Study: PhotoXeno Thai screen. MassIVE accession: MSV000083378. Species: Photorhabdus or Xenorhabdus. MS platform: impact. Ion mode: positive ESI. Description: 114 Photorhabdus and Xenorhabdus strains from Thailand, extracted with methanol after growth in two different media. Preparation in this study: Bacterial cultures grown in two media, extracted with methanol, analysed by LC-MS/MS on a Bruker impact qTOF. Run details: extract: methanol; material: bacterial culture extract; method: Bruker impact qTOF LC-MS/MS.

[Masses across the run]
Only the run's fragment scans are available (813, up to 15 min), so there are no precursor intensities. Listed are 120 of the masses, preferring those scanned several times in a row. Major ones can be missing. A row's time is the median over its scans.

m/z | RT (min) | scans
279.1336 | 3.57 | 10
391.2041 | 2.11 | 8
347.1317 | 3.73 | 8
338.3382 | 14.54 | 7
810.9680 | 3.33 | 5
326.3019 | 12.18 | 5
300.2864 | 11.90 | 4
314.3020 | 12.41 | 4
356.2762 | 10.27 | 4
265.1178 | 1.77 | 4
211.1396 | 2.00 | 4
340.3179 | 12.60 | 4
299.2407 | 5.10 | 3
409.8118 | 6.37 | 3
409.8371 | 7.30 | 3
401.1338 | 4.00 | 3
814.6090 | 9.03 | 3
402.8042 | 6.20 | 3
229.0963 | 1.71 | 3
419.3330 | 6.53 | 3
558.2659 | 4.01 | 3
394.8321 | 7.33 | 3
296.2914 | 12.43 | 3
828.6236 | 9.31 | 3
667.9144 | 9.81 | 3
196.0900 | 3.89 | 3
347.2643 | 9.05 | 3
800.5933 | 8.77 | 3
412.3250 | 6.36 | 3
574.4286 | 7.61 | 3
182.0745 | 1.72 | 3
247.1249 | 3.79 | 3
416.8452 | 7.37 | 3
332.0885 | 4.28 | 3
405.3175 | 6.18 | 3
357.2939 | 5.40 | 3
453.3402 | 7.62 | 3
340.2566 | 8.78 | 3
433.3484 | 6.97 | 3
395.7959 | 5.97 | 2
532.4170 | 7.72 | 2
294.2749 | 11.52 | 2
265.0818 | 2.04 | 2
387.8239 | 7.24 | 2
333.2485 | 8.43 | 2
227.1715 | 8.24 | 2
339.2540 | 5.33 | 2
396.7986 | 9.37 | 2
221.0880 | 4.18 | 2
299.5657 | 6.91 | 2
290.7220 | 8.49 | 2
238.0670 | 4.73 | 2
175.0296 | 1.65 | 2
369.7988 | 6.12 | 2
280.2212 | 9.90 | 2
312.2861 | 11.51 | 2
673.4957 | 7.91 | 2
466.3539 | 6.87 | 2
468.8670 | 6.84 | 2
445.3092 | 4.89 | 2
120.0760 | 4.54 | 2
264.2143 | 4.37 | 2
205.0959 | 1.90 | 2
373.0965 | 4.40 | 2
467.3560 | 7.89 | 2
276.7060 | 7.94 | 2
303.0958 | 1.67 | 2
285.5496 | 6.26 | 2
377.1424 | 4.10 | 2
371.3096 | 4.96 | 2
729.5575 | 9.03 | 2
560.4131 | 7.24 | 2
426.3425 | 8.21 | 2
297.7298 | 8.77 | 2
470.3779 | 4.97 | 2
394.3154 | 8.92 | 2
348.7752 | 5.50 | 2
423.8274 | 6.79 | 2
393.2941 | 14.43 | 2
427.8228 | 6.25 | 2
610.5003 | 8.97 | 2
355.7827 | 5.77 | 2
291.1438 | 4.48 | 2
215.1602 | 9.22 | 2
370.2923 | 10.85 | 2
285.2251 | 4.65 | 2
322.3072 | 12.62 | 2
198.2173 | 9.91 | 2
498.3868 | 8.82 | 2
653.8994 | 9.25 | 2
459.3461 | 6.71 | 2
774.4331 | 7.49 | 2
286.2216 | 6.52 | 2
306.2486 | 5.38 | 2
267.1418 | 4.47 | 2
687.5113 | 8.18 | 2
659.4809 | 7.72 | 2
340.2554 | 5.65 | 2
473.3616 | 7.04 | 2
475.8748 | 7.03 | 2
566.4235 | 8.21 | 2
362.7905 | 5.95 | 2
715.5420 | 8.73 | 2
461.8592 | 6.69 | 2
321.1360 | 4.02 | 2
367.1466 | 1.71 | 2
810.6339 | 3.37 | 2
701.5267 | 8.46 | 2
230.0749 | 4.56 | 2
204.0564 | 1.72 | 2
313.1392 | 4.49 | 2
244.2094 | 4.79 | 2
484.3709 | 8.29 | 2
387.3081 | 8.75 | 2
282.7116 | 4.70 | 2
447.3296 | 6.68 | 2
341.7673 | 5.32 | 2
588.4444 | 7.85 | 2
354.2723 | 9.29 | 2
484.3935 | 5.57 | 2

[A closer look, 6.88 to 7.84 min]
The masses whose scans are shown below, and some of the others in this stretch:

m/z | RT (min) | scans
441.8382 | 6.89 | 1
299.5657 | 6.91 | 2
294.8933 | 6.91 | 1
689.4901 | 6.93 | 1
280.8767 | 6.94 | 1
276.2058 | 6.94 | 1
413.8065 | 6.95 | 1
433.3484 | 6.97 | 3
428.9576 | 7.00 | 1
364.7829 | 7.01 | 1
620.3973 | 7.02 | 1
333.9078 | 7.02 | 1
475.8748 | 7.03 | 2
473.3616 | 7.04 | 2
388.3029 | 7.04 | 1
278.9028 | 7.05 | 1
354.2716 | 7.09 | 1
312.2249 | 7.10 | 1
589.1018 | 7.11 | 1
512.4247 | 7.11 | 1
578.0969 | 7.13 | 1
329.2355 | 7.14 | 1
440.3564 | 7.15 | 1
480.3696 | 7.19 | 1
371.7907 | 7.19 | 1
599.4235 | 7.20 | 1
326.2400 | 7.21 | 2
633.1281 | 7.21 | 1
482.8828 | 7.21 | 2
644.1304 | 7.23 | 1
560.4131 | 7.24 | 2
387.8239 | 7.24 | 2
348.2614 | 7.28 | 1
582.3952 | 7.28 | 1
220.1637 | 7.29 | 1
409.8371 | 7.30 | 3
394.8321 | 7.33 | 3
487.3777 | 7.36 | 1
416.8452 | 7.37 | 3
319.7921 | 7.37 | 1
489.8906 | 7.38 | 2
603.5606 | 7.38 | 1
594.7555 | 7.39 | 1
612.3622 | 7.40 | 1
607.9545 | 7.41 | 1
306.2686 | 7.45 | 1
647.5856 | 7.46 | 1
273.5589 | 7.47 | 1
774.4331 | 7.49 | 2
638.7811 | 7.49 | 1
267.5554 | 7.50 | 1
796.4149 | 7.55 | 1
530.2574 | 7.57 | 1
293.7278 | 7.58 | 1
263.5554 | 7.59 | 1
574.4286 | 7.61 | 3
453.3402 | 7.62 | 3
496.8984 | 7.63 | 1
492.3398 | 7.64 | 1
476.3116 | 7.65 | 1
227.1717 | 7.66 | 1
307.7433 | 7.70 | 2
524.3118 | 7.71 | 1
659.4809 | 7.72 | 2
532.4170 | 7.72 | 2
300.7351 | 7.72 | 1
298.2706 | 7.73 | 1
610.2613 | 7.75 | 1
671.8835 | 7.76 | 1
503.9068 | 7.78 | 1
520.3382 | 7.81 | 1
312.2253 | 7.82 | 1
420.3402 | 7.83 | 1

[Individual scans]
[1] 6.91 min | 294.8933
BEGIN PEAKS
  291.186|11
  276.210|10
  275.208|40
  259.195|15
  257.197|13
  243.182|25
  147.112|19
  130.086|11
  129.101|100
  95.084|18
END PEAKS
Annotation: No formula scored well. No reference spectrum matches.

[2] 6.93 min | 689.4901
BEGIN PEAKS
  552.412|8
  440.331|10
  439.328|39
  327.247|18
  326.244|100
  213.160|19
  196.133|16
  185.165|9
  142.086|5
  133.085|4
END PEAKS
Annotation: Likely formula C37H64N6O6 ([M+H]+, ion C37H65N6O6+). Confidence 0.71.
Chance of each structure for C37H64N6O6 [M+H]+: CNC(C(=O)NC(C(=O)N(C)C(C(=O)N(C)C(C(=O)N(C)C(C(=O)NCCc1ccc(O)cc1)C(C)C)C(C)C)C(C)C)C(C)C)C(C)C: 8%; CNC(C(=O)NC(C(=O)N(C)C(C(=O)N(C)C(C(=O)N(C)C(C(=O)NCC(O)c1ccccc1)C(C)C)C(C)C)C(C)C)C(C)C)C(C)C: 7%; CNC(C(=O)NC(C(=O)N(C)C(C(=O)N(C)C(C(=O)N(C)C(C(=O)NCCc1ccccc1O)C(C)C)C(C)C)C(C)C)C(C)C)C(C)C (in silico): 5%; CNC(C(=O)NC(C(=O)N(C)C(C(=O)N(C)C(C(=O)N(C)C(C(=O)NCCc1cccc(O)c1)C(C)C)C(C)C)C(C)C)C(C)C)C(C)C (in silico): 3%; other: 77%
Fragment ions: 142.086 C7H12NO2+; 185.165 C10H21N2O+; 196.133 C11H18NO2+

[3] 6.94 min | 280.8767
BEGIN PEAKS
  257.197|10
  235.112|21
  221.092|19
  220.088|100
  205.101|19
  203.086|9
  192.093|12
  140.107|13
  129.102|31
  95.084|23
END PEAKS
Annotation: No formula scored well. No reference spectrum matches.

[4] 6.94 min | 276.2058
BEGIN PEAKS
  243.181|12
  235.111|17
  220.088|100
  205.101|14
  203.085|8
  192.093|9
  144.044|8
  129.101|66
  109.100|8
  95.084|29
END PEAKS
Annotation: No formula scored well. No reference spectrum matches.

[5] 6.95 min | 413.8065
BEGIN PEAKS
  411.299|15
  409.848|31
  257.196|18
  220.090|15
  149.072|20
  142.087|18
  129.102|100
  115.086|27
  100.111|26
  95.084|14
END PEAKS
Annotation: By mass alone: 115.086 C5H11N2O+, 100.111 C6H14N+. No formula scored well. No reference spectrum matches.

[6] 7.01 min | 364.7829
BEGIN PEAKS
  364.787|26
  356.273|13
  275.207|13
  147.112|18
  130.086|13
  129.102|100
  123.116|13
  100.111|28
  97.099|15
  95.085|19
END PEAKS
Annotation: By mass alone: 100.111 C6H14N+, 97.099 C7H13+. No formula scored well. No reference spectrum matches.

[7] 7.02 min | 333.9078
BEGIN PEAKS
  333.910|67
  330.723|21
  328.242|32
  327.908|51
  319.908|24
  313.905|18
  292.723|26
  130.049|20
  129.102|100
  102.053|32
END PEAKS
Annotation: Precursor loses HF to 313.905. By mass alone: 102.053 C4H8NO2+. No formula scored well. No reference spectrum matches.

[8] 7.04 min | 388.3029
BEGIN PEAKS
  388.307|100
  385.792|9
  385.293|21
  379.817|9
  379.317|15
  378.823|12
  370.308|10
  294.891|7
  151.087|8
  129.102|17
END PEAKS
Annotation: No formula scored well. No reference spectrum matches.

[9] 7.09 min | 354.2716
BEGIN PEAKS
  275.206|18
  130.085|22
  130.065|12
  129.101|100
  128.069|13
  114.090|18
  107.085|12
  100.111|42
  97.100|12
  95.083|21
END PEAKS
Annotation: By mass alone: 100.111 C6H14N+, 97.100 C7H13+. Candidate ion formulas, none certain: C19H36N3O3+ 0.16. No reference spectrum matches.

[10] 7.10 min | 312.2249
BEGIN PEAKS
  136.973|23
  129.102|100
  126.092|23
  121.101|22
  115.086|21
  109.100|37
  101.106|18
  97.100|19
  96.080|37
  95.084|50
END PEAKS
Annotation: By mass alone: 115.086 C5H11N2O+, 101.106 C5H13N2+, 97.100 C7H13+. Candidate ion formulas, none certain: C16H30N3O3+ 0.23. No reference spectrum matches.

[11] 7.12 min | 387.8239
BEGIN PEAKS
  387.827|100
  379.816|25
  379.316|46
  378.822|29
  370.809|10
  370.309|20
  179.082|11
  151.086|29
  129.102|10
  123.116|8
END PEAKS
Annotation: No formula scored well. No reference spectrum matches.

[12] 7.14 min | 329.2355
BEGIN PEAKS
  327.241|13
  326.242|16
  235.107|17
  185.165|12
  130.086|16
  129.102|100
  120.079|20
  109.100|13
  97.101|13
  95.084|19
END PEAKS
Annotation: By mass alone: 97.101 C7H13+. No formula scored well. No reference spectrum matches.

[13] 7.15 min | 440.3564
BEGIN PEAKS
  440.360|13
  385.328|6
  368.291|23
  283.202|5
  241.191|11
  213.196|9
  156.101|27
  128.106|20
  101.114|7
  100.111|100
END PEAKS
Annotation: By mass alone: 100.111 C6H14N+. No formula scored well. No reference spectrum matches.

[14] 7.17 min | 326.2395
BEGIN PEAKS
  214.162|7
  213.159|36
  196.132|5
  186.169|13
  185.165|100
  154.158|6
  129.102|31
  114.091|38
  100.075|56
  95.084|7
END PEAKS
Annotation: Tentative composition C17H32N3O3+. May be an in-source fragment. Confidence 0.89.
Fragment ions: 95.084 C7H11+; 100.075 C5H10NO+; 114.091 C6H12NO+; 129.102 C6H13N2O+; 154.158 C10H20N+; 185.165 C10H21N2O+; 196.132 C11H18NO2+; 213.159 C11H21N2O2+

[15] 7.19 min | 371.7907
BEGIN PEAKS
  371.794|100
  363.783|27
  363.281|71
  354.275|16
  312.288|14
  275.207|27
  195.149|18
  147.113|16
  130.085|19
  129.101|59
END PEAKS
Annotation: No formula scored well. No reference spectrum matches.

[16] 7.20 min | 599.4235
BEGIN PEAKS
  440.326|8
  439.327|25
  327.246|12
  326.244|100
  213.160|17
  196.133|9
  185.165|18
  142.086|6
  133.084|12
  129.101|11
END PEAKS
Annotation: [M+H]+ of C33H54N6O4; a weak lead is Rhabdopeptide I, CNC(C(=O)NC(C(=O)N(C)C(C(=O)N(C)C(C(=O)NCCc1c[nH]c2ccccc12)C(C)C)C(C)C)C(C)C)C(C)C or something close to it. Confidence 0.51.
Fragment ions: 129.101 C6H13N2O+; 142.086 C7H12NO2+; 185.165 C10H21N2O+; 196.133 C11H18NO2+; 213.160 C11H21N2O2+

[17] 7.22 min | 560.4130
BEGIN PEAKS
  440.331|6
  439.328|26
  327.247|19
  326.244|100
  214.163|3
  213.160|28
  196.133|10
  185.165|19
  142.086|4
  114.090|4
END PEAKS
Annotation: [M+H]+ of C31H53N5O4; a weak lead is CNC(C(=O)NC(C(=O)N(C)C(C(=O)N(C)C(C(=O)NCCc1ccccc1)C(C)C)C(C)C)C(C)C)C(C)C or something close to it. Confidence 0.55. Class: Carboxylic acids and derivatives.
Fragment ions: 142.086 C7H12NO2+; 185.165 C10H21N2O+; 196.133 C11H18NO2+; 213.160 C11H21N2O2+

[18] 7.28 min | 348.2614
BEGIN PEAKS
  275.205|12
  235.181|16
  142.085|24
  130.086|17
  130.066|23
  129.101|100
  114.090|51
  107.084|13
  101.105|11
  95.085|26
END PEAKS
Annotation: By mass alone: 101.105 C5H13N2+. Candidate ion formulas, none certain: C20H34N3O2+ 0.30. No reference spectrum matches.

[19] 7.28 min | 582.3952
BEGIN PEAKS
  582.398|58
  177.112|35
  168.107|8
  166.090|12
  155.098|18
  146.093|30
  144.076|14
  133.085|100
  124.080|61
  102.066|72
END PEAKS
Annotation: Appears at about the same time as scan 17, and together they fit one molecule, C31H53N5O4, as [M+H]+ there and [M+Na]+ here. So this ion is probably C31H53N5NaO4+.
Fragment ions: 102.066 C3H8N3O+; 582.398 precursor

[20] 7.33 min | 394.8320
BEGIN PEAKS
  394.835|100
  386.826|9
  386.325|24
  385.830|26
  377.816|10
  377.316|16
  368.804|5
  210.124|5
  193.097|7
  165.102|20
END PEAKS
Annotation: No formula scored well. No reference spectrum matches.

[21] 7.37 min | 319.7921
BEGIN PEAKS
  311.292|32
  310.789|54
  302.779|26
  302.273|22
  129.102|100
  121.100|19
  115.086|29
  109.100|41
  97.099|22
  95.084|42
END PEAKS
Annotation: By mass alone: 115.086 C5H11N2O+, 97.099 C7H13+. No formula scored well. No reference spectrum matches.

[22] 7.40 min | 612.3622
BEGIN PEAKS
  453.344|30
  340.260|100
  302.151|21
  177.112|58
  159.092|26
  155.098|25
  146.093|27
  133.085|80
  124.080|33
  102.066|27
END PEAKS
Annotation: Candidate ion formulas, none certain: C32H55NO8P+ 0.31. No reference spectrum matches.

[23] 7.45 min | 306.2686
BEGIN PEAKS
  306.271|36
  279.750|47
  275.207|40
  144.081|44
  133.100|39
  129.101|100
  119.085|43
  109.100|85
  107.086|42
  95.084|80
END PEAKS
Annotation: No formula scored well. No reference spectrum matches.

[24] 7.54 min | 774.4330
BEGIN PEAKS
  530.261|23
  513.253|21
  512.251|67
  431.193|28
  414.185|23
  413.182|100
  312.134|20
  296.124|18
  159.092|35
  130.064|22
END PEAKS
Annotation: Likely formula C38H59N7O10 ([M+H]+, ion C38H60N7O10+). Confidence 0.80.
Fragment ions: 130.064 C9H8N+; 159.092 C10H11N2+

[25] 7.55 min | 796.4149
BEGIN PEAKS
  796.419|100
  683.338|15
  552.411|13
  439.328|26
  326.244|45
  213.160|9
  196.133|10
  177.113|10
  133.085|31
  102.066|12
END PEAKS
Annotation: Elutes with scan 24, and together they fit one molecule, C38H59N7O10, as [M+H]+ there and [M+Na]+ here. The ion is then C38H59N7NaO10+.
Fragment ions: 102.066 C3H8N3O+; 196.133 C11H18NO2+; 796.419 precursor

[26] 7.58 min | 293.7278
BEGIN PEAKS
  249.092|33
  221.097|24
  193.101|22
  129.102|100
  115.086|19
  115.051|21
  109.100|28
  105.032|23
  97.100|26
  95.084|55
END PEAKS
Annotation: No formula scored well. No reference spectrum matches.

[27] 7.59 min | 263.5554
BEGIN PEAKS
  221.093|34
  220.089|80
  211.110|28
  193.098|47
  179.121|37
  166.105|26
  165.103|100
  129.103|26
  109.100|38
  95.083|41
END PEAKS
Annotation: No formula scored well. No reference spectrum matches.

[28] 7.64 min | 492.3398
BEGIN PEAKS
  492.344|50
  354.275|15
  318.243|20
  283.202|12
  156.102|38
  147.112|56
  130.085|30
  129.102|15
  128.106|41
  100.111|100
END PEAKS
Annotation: By mass alone: 100.111 C6H14N+. Candidate ion formulas, none certain: C27H46N3O5+ 0.14. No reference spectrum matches.

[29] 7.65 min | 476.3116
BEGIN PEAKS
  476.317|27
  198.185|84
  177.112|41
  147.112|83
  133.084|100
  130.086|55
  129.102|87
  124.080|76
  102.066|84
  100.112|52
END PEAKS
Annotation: Likely formula C23H45N3O5S ([M+H]+, ion C23H46N3O5S+). This scan alone may not settle the call. Confidence 0.91.
Chance of each structure for C23H45N3O5S [M+H]+: CCCCCCCCCC(O)CC(=O)NC(CCSC)C(=O)NC(CCCCN)C(=O)O (in silico): 19%; other: 81%
Fragment ions: 100.112 C6H14N+; 102.066 C3H8N3O+; 129.102 C6H13N2O+; 130.086 C6H12NO2+; 147.112 C6H15N2O2+; 198.185 C12H24NO+; 476.317 precursor

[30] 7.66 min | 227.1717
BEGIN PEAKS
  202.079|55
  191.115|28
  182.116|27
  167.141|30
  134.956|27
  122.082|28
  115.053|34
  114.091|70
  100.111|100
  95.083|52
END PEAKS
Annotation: The ion at 114.091 would be the monomer if this is a proton-bound dimer. Precursor loses C2H7N to 182.116. By mass alone: 100.111 C6H14N+. No formula scored well. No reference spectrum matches.

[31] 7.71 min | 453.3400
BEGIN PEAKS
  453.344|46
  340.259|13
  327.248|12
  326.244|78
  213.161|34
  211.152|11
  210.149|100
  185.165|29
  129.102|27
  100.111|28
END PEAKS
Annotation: Tentative composition C24H45N4O4+. Confidence 0.55.
Fragment ions: 100.111 C6H14N+; 129.102 C6H13N2O+; 185.165 C10H21N2O+; 210.149 C12H20NO2+; 213.161 C16H21+; 453.344 precursor

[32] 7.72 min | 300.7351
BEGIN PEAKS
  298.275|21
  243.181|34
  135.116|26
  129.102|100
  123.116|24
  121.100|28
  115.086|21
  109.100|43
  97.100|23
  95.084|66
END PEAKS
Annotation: By mass alone: 97.100 C7H13+. No formula scored well. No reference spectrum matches.

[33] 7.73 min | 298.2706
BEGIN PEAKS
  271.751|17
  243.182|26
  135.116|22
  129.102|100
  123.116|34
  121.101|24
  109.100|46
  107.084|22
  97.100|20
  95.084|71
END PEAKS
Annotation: Tentative composition C18H36NO2+. This scan alone may not settle the call. Confidence 0.82.
Fragment ions: 95.084 C7H11+; 97.100 C7H13+; 107.084 C8H11+; 109.100 C8H13+; 121.101 C9H13+; 123.116 C9H15+; 135.116 C10H15+

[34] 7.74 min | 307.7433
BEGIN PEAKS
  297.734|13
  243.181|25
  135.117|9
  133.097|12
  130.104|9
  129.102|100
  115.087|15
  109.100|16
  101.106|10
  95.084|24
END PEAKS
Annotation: By mass alone: 101.106 C5H13N2+. No formula scored well. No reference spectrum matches.

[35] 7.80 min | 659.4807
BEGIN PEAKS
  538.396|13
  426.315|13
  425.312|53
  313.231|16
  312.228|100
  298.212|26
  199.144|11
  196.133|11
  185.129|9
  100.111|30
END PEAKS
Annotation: Likely formula C36H62N6O5 ([M+H]+, ion C36H63N6O5+). Confidence 0.77.
Fragment ions: 100.111 C6H14N+; 185.129 C9H17N2O2+; 196.133 C11H18NO2+; 199.144 C10H19N2O2+

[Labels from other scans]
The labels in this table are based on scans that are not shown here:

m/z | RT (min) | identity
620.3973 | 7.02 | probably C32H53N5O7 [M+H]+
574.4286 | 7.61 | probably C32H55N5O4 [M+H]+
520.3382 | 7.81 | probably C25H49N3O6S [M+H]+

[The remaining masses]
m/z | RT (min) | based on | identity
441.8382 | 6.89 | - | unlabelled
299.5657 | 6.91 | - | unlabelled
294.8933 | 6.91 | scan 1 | unlabelled
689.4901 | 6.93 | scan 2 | probably C37H64N6O6 [M+H]+
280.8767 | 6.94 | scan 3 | unlabelled
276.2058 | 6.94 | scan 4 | unlabelled
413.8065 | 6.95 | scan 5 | unlabelled
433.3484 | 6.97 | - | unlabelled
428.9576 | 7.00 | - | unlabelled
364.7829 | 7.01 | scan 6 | unlabelled
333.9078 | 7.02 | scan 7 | unlabelled
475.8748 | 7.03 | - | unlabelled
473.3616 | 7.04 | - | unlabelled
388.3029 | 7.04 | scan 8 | unlabelled
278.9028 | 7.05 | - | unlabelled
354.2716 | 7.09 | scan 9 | unlabelled
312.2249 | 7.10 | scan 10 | unlabelled
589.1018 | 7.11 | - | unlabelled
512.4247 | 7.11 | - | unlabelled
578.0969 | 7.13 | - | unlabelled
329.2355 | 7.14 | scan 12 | unlabelled
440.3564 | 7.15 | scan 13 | unlabelled
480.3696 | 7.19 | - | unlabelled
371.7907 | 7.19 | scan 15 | unlabelled
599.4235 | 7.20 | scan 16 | tentatively Rhabdopeptide I or an isomer, C33H54N6O4 [M+H]+
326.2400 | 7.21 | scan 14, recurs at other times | tentatively C17H32N3O3+ (perhaps background, or a peak's tail)
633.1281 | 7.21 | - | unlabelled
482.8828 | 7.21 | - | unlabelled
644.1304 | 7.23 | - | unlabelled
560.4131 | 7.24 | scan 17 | tentatively CNC(C(=O)NC(C(=O)N(C)C(C(=O)N(C)C(C(=O)NCCc1ccccc1)C(C)C)C(C)C)C(C)C)C(C)C or an isomer, C31H53N5O4 [M+H]+
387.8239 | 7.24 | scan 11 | unlabelled
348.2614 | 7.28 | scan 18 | unlabelled
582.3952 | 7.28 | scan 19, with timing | probably [M+Na]+ of the molecule that gives 560.4131 (C31H53N5O4)
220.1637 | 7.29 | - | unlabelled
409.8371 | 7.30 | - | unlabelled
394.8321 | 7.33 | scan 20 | unlabelled
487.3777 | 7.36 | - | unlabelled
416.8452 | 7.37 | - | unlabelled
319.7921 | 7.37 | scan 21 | unlabelled
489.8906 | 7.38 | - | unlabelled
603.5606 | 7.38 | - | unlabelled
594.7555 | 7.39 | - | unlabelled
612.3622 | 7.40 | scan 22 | unlabelled
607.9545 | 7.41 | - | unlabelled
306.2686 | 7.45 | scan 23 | unlabelled
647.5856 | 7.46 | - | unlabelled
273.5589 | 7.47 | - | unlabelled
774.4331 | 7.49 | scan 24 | probably C38H59N7O10 [M+H]+
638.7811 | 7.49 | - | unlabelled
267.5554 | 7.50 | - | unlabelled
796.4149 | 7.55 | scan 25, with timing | probably [M+Na]+ of the molecule that gives 774.4331 (C38H59N7O10)
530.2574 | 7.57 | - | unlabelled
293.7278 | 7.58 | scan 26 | unlabelled
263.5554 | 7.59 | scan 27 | unlabelled
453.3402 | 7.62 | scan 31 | tentatively C24H45N4O4+
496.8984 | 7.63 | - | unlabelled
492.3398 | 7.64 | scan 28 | unlabelled
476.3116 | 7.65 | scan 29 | probably C23H45N3O5S [M+H]+
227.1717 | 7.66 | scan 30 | unlabelled
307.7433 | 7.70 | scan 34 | unlabelled
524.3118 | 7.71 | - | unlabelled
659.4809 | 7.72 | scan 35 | probably C36H62N6O5 [M+H]+
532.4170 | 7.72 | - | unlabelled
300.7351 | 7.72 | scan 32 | unlabelled
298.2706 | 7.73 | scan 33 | tentatively C18H36NO2+
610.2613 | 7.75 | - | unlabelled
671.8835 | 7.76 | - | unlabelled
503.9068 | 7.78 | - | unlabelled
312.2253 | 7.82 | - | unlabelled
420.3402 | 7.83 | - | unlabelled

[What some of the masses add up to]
- At 7.24 min, 2 masses probably come from one molecule, tentatively CNC(C(=O)NC(C(=O)N(C)C(C(=O)N(C)C(C(=O)NCCc1ccccc1)C(C)C)C(C)C)C(C)C)C(C)C or an isomer (C31H53N5O4): 560.4131 [M+H]+ and 582.3952 [M+Na]+.
- At 7.49 min, 2 masses probably come from one molecule, C38H59N7O10: 774.4331 [M+H]+ and 796.4149 [M+Na]+.